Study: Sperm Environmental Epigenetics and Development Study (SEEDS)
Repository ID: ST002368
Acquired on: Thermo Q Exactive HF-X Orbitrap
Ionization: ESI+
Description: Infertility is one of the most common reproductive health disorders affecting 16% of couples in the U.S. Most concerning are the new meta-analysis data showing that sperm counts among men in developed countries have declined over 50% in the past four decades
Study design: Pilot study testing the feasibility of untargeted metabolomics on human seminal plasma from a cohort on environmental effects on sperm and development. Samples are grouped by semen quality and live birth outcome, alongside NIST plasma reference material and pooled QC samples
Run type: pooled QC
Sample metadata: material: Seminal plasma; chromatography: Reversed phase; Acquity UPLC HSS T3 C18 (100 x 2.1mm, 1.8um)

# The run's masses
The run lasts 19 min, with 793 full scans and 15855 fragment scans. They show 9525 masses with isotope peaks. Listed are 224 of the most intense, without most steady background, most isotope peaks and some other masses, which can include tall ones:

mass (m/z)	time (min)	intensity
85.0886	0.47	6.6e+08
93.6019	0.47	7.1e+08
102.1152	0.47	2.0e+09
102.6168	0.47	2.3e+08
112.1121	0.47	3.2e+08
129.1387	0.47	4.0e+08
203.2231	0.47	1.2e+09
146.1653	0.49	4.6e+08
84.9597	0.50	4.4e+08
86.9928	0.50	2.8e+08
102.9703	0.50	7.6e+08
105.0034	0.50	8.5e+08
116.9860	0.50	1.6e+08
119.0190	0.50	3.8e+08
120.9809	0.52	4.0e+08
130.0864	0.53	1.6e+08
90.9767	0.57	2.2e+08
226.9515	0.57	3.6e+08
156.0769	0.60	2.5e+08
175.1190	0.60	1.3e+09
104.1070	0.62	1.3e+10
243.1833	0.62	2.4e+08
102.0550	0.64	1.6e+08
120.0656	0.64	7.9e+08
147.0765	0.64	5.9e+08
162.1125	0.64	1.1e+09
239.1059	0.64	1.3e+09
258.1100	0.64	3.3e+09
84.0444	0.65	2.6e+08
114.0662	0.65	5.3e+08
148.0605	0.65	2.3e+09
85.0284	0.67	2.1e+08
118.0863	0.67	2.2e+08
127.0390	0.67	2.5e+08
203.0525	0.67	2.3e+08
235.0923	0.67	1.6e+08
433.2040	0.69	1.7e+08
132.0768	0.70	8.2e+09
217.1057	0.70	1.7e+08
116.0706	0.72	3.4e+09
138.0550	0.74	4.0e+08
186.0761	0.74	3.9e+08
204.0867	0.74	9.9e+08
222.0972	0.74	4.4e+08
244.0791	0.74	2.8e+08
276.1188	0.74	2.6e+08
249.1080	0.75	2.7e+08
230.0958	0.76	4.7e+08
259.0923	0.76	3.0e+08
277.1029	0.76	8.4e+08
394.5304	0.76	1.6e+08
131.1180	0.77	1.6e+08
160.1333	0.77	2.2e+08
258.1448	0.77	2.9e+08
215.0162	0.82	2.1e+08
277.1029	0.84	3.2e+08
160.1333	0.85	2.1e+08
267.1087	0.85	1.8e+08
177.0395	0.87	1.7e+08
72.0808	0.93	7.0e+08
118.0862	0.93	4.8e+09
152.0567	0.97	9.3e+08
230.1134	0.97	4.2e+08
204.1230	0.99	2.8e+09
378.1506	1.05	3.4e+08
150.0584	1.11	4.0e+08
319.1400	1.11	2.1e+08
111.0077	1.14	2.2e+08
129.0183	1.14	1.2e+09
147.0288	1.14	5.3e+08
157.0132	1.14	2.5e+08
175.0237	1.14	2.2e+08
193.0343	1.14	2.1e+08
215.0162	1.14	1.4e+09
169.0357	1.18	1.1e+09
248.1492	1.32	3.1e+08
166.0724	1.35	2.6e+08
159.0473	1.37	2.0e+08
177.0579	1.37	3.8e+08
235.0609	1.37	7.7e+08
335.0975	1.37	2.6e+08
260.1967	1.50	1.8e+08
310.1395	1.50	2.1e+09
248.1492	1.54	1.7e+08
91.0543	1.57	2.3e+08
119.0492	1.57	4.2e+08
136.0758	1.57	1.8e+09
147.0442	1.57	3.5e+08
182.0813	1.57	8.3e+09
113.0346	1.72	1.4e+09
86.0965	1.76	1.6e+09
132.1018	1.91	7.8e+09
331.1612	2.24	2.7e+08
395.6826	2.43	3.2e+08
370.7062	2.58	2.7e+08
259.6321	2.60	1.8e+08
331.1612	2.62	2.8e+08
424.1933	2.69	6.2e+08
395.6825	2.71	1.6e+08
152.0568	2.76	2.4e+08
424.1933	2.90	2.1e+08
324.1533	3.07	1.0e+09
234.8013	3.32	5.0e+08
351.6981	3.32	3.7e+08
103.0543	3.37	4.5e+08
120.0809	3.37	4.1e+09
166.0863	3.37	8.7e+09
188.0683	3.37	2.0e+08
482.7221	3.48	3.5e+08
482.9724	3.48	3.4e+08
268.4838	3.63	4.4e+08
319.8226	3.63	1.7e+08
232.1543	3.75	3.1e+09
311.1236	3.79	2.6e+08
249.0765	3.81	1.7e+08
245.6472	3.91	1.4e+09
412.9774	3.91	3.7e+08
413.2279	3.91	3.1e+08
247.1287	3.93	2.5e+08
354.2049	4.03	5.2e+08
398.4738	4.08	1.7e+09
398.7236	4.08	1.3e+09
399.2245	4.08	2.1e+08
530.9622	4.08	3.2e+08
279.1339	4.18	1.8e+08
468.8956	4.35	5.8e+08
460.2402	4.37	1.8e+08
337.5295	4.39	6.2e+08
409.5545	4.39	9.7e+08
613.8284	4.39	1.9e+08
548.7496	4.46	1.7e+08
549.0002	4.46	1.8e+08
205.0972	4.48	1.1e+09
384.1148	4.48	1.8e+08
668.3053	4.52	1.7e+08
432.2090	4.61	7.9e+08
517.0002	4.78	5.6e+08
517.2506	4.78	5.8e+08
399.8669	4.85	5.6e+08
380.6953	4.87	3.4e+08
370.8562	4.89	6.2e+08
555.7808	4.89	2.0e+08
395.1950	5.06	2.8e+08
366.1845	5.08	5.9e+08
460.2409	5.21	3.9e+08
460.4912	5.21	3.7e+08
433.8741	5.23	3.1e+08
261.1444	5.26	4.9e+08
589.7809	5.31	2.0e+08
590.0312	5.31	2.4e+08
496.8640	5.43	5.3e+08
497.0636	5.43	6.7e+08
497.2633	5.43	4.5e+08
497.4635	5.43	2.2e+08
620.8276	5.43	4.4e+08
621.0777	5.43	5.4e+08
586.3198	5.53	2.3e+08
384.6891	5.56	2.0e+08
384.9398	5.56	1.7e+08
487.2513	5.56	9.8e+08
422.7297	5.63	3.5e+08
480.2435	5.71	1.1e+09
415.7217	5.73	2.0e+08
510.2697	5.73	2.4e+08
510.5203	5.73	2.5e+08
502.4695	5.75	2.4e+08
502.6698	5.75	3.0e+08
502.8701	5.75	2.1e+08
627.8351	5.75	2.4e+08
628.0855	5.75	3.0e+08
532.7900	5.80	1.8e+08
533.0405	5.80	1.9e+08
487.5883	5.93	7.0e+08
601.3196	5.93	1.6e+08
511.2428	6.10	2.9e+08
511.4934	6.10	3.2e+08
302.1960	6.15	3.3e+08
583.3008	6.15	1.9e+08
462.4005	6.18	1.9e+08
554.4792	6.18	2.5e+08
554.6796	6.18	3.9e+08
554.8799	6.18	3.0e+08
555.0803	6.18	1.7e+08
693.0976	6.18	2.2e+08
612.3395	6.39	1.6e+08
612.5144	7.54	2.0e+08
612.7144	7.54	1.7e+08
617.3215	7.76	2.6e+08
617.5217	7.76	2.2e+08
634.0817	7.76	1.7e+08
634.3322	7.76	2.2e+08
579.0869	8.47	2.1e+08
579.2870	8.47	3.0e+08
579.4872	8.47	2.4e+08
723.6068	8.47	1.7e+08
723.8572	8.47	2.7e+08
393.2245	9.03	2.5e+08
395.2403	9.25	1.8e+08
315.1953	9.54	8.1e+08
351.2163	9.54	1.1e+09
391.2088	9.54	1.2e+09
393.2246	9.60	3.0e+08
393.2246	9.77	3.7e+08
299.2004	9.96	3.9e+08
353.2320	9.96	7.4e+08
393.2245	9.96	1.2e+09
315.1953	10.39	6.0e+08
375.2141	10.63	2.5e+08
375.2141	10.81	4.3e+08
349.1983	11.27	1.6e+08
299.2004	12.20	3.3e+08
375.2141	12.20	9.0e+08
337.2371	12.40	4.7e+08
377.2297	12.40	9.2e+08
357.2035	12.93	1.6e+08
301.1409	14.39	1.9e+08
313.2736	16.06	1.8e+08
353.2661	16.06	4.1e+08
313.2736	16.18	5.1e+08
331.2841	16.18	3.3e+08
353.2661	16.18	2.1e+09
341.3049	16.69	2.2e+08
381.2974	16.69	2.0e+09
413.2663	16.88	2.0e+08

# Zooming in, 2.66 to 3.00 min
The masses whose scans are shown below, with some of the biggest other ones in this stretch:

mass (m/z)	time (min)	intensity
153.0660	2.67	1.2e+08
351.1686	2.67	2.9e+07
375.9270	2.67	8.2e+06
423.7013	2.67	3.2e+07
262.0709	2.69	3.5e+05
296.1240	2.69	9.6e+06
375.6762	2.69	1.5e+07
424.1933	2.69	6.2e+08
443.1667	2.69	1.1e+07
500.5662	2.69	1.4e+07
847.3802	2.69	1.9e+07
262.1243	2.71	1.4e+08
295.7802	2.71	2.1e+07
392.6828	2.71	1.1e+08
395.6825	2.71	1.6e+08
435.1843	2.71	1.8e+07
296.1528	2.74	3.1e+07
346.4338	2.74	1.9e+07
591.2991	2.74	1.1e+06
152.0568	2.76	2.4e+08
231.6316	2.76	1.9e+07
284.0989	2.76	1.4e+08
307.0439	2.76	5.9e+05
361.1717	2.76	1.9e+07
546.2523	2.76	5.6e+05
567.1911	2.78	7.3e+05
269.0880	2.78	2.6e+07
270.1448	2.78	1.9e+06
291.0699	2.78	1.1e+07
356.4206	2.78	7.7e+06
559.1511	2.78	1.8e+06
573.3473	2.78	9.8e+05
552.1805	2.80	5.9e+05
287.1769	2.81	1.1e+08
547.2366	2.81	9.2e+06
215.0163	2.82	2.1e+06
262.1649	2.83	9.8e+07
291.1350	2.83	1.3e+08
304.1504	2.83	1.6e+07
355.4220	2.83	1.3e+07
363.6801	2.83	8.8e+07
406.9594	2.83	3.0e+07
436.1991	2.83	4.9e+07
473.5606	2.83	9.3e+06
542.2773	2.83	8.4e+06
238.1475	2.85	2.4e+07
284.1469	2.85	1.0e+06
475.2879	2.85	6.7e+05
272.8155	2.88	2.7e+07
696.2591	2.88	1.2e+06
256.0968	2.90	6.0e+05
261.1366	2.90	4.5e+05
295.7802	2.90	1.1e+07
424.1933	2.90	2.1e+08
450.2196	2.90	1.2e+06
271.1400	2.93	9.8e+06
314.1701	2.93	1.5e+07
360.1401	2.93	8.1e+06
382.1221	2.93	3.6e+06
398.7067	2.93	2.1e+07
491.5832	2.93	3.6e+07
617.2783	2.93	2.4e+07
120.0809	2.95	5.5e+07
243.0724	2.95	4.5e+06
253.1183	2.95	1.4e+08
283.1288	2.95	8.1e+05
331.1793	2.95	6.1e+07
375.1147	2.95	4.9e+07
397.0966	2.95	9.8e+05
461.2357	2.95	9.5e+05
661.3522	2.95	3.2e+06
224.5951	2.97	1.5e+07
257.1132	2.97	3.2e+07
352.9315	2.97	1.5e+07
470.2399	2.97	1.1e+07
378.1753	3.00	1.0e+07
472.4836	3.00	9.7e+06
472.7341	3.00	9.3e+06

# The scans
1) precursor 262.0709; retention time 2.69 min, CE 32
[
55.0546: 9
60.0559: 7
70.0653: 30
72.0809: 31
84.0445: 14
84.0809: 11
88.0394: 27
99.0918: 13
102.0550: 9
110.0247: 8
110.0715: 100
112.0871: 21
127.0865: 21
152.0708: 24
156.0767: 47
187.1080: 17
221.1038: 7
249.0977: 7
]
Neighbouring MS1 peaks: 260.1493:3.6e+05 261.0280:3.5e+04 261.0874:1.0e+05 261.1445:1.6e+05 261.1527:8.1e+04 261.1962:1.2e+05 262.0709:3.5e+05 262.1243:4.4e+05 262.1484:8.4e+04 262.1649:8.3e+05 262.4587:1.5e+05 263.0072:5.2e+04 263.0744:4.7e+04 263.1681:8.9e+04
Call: Ion formula probably C13H12NO5+. Another ion of the same compound would help confirm this. The spectrum may be mixed.

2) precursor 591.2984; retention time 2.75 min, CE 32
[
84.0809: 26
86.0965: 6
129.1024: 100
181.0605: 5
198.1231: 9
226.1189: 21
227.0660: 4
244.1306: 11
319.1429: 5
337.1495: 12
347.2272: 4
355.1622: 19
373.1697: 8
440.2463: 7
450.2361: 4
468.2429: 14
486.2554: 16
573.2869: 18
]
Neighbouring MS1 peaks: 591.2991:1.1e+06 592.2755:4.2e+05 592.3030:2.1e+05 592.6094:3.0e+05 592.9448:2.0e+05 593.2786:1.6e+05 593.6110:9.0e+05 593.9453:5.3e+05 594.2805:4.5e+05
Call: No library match. Candidate ion formulas, none certain: C24H43N6O11+ 0.50. Losses from the precursor: H2O to 573.2869. Small ions: 129.1024 C6H13N2O+, 86.0965 C5H12N+, 84.0809 C5H10N+. Possible markers: 84.0809 (lysine or pipecolate immonium).

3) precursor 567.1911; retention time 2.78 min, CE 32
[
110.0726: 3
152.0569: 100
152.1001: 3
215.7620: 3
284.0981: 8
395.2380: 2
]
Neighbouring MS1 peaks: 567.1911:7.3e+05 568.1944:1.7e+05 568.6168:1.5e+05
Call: Tentatively Guanosine, Nc1nc2c(ncn2C2OC(CO)C(O)C2O)c(=O)[nH]1 or a related isomer (C10H13N5O5, [2M+H]+). Another ion of the same compound would help confirm this. Estimated probability 0.51.

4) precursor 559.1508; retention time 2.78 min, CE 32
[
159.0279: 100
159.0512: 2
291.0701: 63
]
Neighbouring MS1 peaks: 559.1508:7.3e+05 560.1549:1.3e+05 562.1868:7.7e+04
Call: The ion is C20H24N8NaO10+. A better scan would help confirm this. Estimated probability 0.97.

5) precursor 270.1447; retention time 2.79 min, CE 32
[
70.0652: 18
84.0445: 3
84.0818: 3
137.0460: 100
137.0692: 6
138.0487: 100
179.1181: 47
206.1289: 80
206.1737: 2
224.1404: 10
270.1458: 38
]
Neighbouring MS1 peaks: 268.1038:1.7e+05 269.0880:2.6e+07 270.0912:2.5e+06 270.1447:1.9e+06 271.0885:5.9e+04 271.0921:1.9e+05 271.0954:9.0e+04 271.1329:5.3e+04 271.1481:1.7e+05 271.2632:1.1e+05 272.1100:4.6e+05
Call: Fragment formulas: 224.1404 C11H18N3O2+, 206.1289 C11H16N3O+, 179.1181 C10H15N2O+, 70.0652 C4H8N+. Ion formula probably C12H20N3O4+. The spectrum may be mixed.

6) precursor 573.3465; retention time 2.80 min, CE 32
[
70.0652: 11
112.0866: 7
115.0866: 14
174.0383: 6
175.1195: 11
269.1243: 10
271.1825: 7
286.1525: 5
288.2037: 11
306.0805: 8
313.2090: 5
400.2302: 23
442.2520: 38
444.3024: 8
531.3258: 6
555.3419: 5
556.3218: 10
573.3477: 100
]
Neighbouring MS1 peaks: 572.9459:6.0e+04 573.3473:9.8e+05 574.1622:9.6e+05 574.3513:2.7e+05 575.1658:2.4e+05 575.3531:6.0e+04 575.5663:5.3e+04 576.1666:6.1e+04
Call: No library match. No formula scored well. Losses from the precursor: NH3 to 556.3218. Small ions: 115.0866 C5H11N2O+, 112.0866 C5H10N3+, 70.0652 C4H8N+. Possible markers: 70.0652 (proline immonium).

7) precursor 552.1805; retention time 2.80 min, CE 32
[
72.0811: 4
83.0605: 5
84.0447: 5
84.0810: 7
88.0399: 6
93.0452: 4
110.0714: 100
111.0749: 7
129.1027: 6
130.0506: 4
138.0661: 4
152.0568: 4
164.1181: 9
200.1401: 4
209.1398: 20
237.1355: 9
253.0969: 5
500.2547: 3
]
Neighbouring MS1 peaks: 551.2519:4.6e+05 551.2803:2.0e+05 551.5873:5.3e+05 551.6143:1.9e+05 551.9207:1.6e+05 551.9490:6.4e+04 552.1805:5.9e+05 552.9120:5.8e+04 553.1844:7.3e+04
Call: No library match. No formula scored well. Small ions: 164.1181 C9H14N3+, 129.1027 C6H13N2O+, 110.0714 C5H8N3+, 88.0399 C3H6NO2+, 84.0810 C5H10N+. Possible markers: 110.0714 (histidine immonium). The spectrum may be mixed.

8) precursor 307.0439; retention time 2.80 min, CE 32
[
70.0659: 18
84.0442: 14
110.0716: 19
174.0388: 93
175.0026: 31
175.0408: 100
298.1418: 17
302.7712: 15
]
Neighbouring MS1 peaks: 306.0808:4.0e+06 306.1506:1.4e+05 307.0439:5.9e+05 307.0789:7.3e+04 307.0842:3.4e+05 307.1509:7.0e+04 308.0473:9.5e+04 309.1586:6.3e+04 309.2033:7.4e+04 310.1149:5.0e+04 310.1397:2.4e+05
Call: The ion is C10H12KN4O5+. Another ion of the same compound would help confirm this. Estimated probability 0.94.

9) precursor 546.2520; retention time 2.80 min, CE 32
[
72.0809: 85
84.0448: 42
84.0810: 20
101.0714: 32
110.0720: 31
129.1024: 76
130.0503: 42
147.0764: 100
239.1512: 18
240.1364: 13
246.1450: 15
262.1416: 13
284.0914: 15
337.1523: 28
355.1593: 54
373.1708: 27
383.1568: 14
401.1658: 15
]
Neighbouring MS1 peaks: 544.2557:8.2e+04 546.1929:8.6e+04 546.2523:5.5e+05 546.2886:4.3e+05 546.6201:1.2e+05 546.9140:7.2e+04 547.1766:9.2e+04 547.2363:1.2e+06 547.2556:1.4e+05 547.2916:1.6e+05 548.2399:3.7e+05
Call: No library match. No formula scored well. Small ions: 147.0764 C5H11N2O3+, 130.0503 C5H8NO3+, 129.1024 C6H13N2O+, 84.0448 C4H6NO+, 72.0809 C4H10N+. Possible markers: 84.0448 (glutamate or glutamine fragment). The spectrum may be mixed.

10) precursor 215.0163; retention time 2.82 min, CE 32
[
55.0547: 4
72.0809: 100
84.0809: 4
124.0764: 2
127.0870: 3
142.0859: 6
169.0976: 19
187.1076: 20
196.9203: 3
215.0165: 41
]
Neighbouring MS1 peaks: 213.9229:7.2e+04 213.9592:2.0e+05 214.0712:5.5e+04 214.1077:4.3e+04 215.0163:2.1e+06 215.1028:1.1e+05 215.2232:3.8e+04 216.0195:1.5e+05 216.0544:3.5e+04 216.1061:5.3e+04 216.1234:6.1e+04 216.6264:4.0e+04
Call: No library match. No formula scored well.

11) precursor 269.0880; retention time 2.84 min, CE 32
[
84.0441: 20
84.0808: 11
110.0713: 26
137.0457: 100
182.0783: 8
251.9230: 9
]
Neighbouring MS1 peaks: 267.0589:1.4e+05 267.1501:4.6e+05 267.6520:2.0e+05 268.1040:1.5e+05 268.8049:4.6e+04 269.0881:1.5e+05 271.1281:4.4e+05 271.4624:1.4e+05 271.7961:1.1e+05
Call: Comes out with scan 8, and the two masses fit one molecule, C10H12N4O5, as [M+K]+ there and [M+H]+ here. Fragments: 137.0457 C5H5N4O+, 110.0713 C5H8N3+, 84.0808 C5H10N+, 84.0441 C4H6NO+. [M+H]+ of C10H12N4O5, probably Inosine, O=c1nc[nH]c2c1ncn2C1OC(CO)C(O)C1O. Estimated probability 0.72. Likely class: Purine nucleosides.
Structure candidates for C10H12N4O5 [M+H]+, most likely first: Inosine, O=c1nc[nH]c2c1ncn2C1OC(CO)C(O)C1O (72%); Allopurinol riboside, OCC1OC(n2ncc3c(O)ncnc32)C(O)C1O (10%); not listed (18%)

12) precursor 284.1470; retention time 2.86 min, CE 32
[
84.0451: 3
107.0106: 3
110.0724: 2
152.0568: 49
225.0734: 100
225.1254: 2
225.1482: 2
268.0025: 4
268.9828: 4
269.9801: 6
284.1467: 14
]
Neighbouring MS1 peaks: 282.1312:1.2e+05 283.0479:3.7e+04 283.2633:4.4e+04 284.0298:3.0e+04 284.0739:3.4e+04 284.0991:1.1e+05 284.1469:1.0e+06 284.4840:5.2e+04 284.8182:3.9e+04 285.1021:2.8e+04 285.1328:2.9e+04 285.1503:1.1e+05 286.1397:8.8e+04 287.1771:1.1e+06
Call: Ion C12H23NNaO5+, likely [M+Na]+ of C12H23NO5; structure open. Estimated probability 0.74.

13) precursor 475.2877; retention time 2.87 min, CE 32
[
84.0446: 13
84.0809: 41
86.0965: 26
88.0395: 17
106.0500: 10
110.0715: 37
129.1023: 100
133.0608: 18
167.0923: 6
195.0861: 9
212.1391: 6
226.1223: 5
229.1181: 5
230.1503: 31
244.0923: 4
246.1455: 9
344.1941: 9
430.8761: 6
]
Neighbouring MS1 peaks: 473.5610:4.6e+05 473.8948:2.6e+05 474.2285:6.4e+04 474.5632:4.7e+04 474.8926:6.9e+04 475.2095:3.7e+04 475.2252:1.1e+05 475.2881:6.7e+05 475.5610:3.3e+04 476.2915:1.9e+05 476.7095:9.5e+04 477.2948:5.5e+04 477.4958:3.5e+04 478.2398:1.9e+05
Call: Ion C20H39N6O7+, likely [M+H]+ of C20H38N6O7; structure open. A better scan would help confirm this. Estimated probability 0.89.

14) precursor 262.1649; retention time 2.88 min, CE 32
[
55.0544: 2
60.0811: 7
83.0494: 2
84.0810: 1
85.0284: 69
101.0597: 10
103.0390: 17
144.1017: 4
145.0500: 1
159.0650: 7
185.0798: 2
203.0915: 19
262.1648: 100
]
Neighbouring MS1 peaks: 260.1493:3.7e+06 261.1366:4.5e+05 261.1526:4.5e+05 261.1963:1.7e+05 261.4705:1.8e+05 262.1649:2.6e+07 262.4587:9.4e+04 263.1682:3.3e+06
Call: Appears at about the same time as scan 12, and the two masses fit one molecule, C12H23NO5, as [M+Na]+ there and [M+H]+ here. Fragment formulas: 203.0915 C9H15O5+, 103.0390 C4H7O3+, 85.0284 C4H5O2+. acylcarnitine; CAR 5:0;O; C12H23NO5; [M+H]+.

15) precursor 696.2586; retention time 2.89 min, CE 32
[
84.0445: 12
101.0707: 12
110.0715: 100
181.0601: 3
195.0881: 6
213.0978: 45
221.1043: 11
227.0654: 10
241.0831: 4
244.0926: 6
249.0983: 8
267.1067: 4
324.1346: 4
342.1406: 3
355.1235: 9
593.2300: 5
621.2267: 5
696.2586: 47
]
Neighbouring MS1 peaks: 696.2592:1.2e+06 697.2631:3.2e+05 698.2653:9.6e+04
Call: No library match. No formula scored well. Small ions: 110.0715 C5H8N3+, 101.0707 C4H9N2O+, 84.0445 C4H6NO+. Possible markers: 110.0715 (histidine immonium).

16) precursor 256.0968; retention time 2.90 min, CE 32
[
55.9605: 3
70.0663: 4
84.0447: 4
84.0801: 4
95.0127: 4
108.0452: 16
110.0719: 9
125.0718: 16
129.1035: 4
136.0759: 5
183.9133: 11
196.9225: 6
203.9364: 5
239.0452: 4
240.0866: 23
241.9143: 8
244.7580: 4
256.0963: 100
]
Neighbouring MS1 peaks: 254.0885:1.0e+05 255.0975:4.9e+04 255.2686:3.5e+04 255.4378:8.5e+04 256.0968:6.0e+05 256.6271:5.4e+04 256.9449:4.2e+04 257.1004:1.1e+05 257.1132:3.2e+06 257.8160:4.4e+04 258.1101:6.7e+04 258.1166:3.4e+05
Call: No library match. No formula scored well. Small ions: 136.0759 C8H10NO+, 95.0127 C5H3O2+, 84.0447 C4H6NO+. Possible markers: 136.0759 (tyrosine immonium), 84.0447 (glutamate or glutamine fragment).

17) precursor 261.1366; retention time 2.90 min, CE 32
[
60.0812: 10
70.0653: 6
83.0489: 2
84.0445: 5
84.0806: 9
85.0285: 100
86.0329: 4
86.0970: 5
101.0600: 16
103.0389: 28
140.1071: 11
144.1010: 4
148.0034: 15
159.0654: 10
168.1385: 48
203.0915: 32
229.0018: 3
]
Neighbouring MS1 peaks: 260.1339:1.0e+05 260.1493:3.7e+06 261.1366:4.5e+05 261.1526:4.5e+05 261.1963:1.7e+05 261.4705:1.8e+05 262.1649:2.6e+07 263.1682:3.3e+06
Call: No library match. No formula scored well. Small ions: 168.1385 C10H18NO+, 140.1071 C8H14NO+, 101.0600 C5H9O2+, 85.0285 C4H5O2+, 60.0812 C3H10N+. Possible markers: 85.0285 (the acylcarnitine marker). The spectrum may be mixed.

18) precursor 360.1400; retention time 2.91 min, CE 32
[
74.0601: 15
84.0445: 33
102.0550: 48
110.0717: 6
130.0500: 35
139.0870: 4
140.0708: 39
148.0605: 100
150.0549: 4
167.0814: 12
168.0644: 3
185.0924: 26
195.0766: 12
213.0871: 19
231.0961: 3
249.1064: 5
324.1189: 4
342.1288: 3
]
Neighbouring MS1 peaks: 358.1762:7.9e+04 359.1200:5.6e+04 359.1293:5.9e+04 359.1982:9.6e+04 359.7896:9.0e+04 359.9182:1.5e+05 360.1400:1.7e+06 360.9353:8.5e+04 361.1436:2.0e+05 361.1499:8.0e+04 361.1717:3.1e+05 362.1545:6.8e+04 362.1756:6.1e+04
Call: Fragment formulas: 148.0605 C5H10NO4+, 102.0550 C4H8NO2+. Ion C14H22N3O8+, likely [M+H]+ of C14H21N3O8; structure open. Estimated probability 0.97.
Structure candidates, most likely first: CC(O)C(NC(=O)C1CCC(=O)N1)C(=O)NC(CCC(=O)O)C(=O)O as [M+H]+ (in silico) (16%); Glu-Thr-Glu, CC(O)C(NC(=O)C(N)CCC(=O)O)C(=O)NC(CCC(=O)O)C(=O)O as [M+H-H2O]+ (6%); not listed (78%)

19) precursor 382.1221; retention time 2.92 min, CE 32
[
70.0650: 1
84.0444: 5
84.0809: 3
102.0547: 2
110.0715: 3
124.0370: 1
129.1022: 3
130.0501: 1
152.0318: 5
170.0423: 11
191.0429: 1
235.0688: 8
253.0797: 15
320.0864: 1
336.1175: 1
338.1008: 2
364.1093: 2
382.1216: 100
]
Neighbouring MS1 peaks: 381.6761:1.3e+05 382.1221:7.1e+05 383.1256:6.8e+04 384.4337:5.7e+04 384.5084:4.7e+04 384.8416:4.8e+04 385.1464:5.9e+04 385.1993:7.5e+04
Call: Elutes with scan 18, and together they fit one molecule, C14H21N3O8, as [M+H]+ there and [M+Na]+ here. That would make the ion C14H21N3NaO8+.
Structure candidates for C14H21N3O8 [M+Na]+, most likely first: CC(O)C(NC(=O)C1CCC(=O)N1)C(=O)NC(CCC(=O)O)C(=O)O (in silico) (15%); CC=C(NC(=O)C(NC=O)C(C)O)C(=O)NC(CCC(=O)O)C(=O)O (in silico) (3%); not listed (82%)

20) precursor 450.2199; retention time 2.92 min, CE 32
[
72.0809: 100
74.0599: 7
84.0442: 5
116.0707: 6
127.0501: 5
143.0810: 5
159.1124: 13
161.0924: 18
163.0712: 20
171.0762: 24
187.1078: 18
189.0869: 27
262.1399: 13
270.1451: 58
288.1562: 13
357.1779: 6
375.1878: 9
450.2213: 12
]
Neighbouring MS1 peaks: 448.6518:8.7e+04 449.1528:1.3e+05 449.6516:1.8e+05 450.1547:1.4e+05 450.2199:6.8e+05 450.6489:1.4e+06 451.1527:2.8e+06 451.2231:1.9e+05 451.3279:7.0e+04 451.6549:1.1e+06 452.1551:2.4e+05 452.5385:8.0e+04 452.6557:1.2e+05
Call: Assigned product ions: 270.1451 C12H20N3O4+, 189.0869 C7H13N2O4+, 72.0809 C4H10N+. Ion C17H32N5O9+, likely [M+H]+ of C17H31N5O9; structure open. Estimated probability 1.00. Likely class: Polypeptides.

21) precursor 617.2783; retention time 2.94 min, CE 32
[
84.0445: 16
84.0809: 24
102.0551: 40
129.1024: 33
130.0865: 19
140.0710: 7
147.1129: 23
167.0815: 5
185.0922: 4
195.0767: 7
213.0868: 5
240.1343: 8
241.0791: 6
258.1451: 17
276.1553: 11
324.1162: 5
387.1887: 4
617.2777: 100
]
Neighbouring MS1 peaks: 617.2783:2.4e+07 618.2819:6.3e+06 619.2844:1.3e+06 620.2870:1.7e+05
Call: Ion C25H41N6O12+, likely [M+H]+ of C25H40N6O12; structure open. Estimated probability 0.92.
Structure candidates for C25H40N6O12 [M+H]+, most likely first: CC(O)C(NC(=O)C1CCC(=O)N1)C(=O)NC(CCC(=O)O)C(=O)NC(CCC(=O)O)C(=O)NC(CCCCN)C(=O)O (in silico) (21%); not listed (79%)

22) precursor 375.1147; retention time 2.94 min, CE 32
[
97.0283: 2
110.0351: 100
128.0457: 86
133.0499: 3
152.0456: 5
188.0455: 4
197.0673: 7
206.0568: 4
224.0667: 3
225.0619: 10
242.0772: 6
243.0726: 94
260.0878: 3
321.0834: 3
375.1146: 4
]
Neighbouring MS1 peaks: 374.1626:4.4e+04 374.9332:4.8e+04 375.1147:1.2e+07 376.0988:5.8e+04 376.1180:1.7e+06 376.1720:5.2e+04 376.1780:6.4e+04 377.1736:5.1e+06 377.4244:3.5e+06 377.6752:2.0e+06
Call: Fragment formulas: 243.0726 C8H11N4O5+, 242.0772 C9H12N3O5+, 225.0619 C8H9N4O4+, 197.0673 C7H9N4O3+, 128.0457 C4H6N3O2+, 110.0351 C4H4N3O+. [M+H]+ of C13H18N4O9, probably Nc1c(C(=O)NC(CC(=O)O)C(=O)O)ncn1C1OC(CO)C(O)C1O. Estimated probability 0.74. Likely class: Purine nucleosides.
Structure candidates for C13H18N4O9 [M+H]+, most likely first: Nc1c(C(=O)NC(CC(=O)O)C(=O)O)ncn1C1OC(CO)C(O)C1O (74%); not listed (26%)

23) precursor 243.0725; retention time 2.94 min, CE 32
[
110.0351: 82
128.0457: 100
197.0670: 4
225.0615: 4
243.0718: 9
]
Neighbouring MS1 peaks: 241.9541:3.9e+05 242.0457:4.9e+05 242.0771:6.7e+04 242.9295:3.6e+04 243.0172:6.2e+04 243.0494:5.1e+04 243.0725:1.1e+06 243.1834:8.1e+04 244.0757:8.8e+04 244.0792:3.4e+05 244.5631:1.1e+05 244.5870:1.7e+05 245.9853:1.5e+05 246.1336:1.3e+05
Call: Appears at about the same time as scan 22, whose fragments include this mass, so it may be a piece broken off in the ion source. Going by this scan only: Assigned product ions: 197.0670 C7H9N4O3+, 128.0457 C4H6N3O2+, 110.0351 C4H4N3O+. The ion is C8H11N4O5+. Estimated probability 1.00. Likely class: Carboxylic acids and derivatives.

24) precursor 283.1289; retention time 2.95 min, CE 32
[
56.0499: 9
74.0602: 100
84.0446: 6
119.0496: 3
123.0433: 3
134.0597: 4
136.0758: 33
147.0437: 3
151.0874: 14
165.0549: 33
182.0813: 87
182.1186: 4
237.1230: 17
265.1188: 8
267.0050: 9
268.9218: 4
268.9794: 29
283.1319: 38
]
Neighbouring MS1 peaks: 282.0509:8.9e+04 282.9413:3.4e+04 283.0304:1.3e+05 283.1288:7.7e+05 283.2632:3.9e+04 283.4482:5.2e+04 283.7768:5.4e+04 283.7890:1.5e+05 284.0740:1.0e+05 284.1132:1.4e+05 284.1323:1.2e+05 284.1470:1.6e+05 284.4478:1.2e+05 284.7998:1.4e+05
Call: Assigned product ions: 237.1230 C12H17N2O3+, 182.0813 C9H12NO3+, 165.0549 C9H9O3+, 151.0874 C8H11N2O+, 136.0758 C8H10NO+, 74.0602 C3H8NO+. Tentatively Thr-Tyr, CC(O)C(N)C(=O)NC(Cc1ccc(O)cc1)C(=O)O or a related isomer (C13H18N2O5, [M+H]+). Estimated probability 0.67. Likely class: Carboxylic acids and derivatives.

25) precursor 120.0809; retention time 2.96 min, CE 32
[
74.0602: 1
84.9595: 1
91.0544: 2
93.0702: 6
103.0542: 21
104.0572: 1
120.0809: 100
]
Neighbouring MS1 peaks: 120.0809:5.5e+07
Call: Peaks explained: 103.0542 C8H7+, 93.0702 C7H9+, 91.0544 C7H7+. The ion is C8H10N+. Estimated probability 1.00.

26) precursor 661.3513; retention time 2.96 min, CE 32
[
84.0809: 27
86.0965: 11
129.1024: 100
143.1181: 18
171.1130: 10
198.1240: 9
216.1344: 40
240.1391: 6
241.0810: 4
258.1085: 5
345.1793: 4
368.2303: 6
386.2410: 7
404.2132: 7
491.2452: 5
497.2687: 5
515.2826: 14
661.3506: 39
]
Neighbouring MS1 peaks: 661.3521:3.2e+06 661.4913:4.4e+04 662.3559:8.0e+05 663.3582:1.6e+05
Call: Assigned product ions: 216.1344 C9H18N3O3+, 129.1024 C6H13N2O+, 84.0809 C5H10N+. Ion C27H49N8O11+, likely [M+H]+ of C27H48N8O11; structure open. Estimated probability 0.99. Likely class: Carboxylic acids and derivatives.

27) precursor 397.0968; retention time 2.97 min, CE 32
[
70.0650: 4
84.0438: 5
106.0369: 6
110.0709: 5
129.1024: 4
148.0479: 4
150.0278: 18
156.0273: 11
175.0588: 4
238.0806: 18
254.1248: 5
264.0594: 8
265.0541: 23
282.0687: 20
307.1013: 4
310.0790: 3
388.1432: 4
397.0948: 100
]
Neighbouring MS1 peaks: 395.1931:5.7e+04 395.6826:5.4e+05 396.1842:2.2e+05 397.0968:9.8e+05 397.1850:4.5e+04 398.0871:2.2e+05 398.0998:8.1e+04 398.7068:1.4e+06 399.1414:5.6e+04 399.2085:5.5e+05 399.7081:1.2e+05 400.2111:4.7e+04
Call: Comes out with scan 22, and the two masses fit one molecule, C13H18N4O9, as [M+H]+ there and [M+Na]+ here. Tentatively Nc1c(C(=O)NC(CC(=O)O)C(=O)O)ncn1C1OC(CO)C(O)C1O (C13H18N4O9, [M+Na]+). Estimated probability 0.69. Likely class: Purine nucleosides. Another ion of the same compound would help confirm this.

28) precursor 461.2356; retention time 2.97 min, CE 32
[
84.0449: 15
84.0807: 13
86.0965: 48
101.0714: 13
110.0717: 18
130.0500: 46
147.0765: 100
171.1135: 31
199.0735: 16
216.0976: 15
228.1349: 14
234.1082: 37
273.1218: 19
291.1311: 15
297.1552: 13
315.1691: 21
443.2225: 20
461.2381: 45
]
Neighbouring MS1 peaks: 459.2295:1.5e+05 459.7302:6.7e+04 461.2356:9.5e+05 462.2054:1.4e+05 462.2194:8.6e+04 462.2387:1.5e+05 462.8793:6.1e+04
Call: Assigned ions: 147.0765 C5H11N2O3+, 130.0500 C5H8NO3+, 86.0965 C5H12N+. Ion C18H33N6O8+, likely [M+H]+ of C18H32N6O8; structure open. Estimated probability 1.00. Likely class: Polypeptides.

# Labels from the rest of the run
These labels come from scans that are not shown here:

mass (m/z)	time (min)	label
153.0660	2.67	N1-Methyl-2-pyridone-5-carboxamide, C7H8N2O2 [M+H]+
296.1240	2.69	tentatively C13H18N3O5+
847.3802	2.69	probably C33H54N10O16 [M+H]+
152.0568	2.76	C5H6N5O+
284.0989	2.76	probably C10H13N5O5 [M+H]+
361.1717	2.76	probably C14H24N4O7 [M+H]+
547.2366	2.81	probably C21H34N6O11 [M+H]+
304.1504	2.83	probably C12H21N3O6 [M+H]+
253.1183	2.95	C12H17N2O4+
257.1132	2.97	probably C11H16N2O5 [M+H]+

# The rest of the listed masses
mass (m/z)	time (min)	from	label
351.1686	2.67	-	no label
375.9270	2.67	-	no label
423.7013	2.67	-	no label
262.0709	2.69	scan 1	tentatively C13H12NO5+ (the spectrum may be mixed)
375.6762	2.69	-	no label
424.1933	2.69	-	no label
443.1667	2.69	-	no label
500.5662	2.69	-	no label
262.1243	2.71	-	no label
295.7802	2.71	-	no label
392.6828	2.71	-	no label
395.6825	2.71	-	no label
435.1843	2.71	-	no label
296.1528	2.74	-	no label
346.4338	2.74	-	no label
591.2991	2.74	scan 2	no label
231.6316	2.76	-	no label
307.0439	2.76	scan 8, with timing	probably [M+K]+ of the molecule that gives 269.0880 (likely Inosine)
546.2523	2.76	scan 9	no label
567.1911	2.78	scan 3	tentatively Guanosine or an isomer, C10H13N5O5 [2M+H]+
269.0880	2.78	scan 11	likely Inosine, C10H12N4O5 [M+H]+
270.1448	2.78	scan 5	tentatively C12H20N3O4+ (the spectrum may be mixed)
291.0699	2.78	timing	probably [M+Na]+ of the molecule that gives 269.0880 (likely Inosine)
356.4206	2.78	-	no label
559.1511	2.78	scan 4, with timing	probably [2M+Na]+ of the molecule that gives 269.0880 (likely Inosine)
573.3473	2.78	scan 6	no label
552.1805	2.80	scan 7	no label
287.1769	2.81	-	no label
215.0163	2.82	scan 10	no label
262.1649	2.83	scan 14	CAR 5:0;O, C12H23NO5 [M+H]+
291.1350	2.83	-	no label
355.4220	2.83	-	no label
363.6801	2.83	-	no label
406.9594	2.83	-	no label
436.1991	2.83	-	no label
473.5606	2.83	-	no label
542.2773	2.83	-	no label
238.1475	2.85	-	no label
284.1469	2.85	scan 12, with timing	probably [M+Na]+ of the molecule that gives 262.1649 (CAR 5:0;O)
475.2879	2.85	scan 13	probably C20H38N6O7 [M+H]+
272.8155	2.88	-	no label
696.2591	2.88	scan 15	no label
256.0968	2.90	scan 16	no label
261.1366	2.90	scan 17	no label
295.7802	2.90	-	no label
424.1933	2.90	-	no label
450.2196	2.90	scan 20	probably C17H31N5O9 [M+H]+
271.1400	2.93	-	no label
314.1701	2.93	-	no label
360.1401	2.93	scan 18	probably C14H21N3O8 [M+H]+
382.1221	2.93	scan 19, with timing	probably [M+Na]+ of the molecule that gives 360.1401 (C14H21N3O8)
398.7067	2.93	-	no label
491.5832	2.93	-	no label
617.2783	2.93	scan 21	probably C25H40N6O12 [M+H]+
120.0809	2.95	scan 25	C8H10N+
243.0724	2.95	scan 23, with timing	C8H11N4O5+, probably an in-source fragment of the molecule that gives 375.1147 (C13H18N4O9)
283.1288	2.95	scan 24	tentatively Thr-Tyr or an isomer, C13H18N2O5 [M+H]+
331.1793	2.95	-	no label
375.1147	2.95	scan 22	likely Nc1c(C(=O)NC(CC(=O)O)C(=O)O)ncn1C1OC(CO)C(O)C1O, C13H18N4O9 [M+H]+
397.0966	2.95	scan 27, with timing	probably [M+Na]+ of the molecule that gives 375.1147 (C13H18N4O9)
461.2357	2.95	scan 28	probably C18H32N6O8 [M+H]+
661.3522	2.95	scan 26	probably C27H48N8O11 [M+H]+
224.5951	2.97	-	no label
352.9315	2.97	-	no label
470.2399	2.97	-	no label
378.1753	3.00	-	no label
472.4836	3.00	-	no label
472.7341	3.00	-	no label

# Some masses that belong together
- At 2.78 min, 4 masses probably come from one molecule, likely Inosine (C10H12N4O5): 269.0880 [M+H]+, 291.0699 [M+Na]+, 307.0439 [M+K]+ and 559.1511 [2M+Na]+.
- At 2.83 min, 2 masses probably come from one molecule, CAR 5:0;O (C12H23NO5): 262.1649 [M+H]+ and 284.1469 [M+Na]+.
- At 2.93 min, 2 masses probably come from one molecule, C14H21N3O8: 360.1401 [M+H]+ and 382.1221 [M+Na]+.
- At 2.95 min, 3 masses probably come from one molecule, likely Nc1c(C(=O)NC(CC(=O)O)C(=O)O)ncn1C1OC(CO)C(O)C1O (C13H18N4O9): 375.1147 [M+H]+, 397.0966 [M+Na]+ and 243.0724 fragment.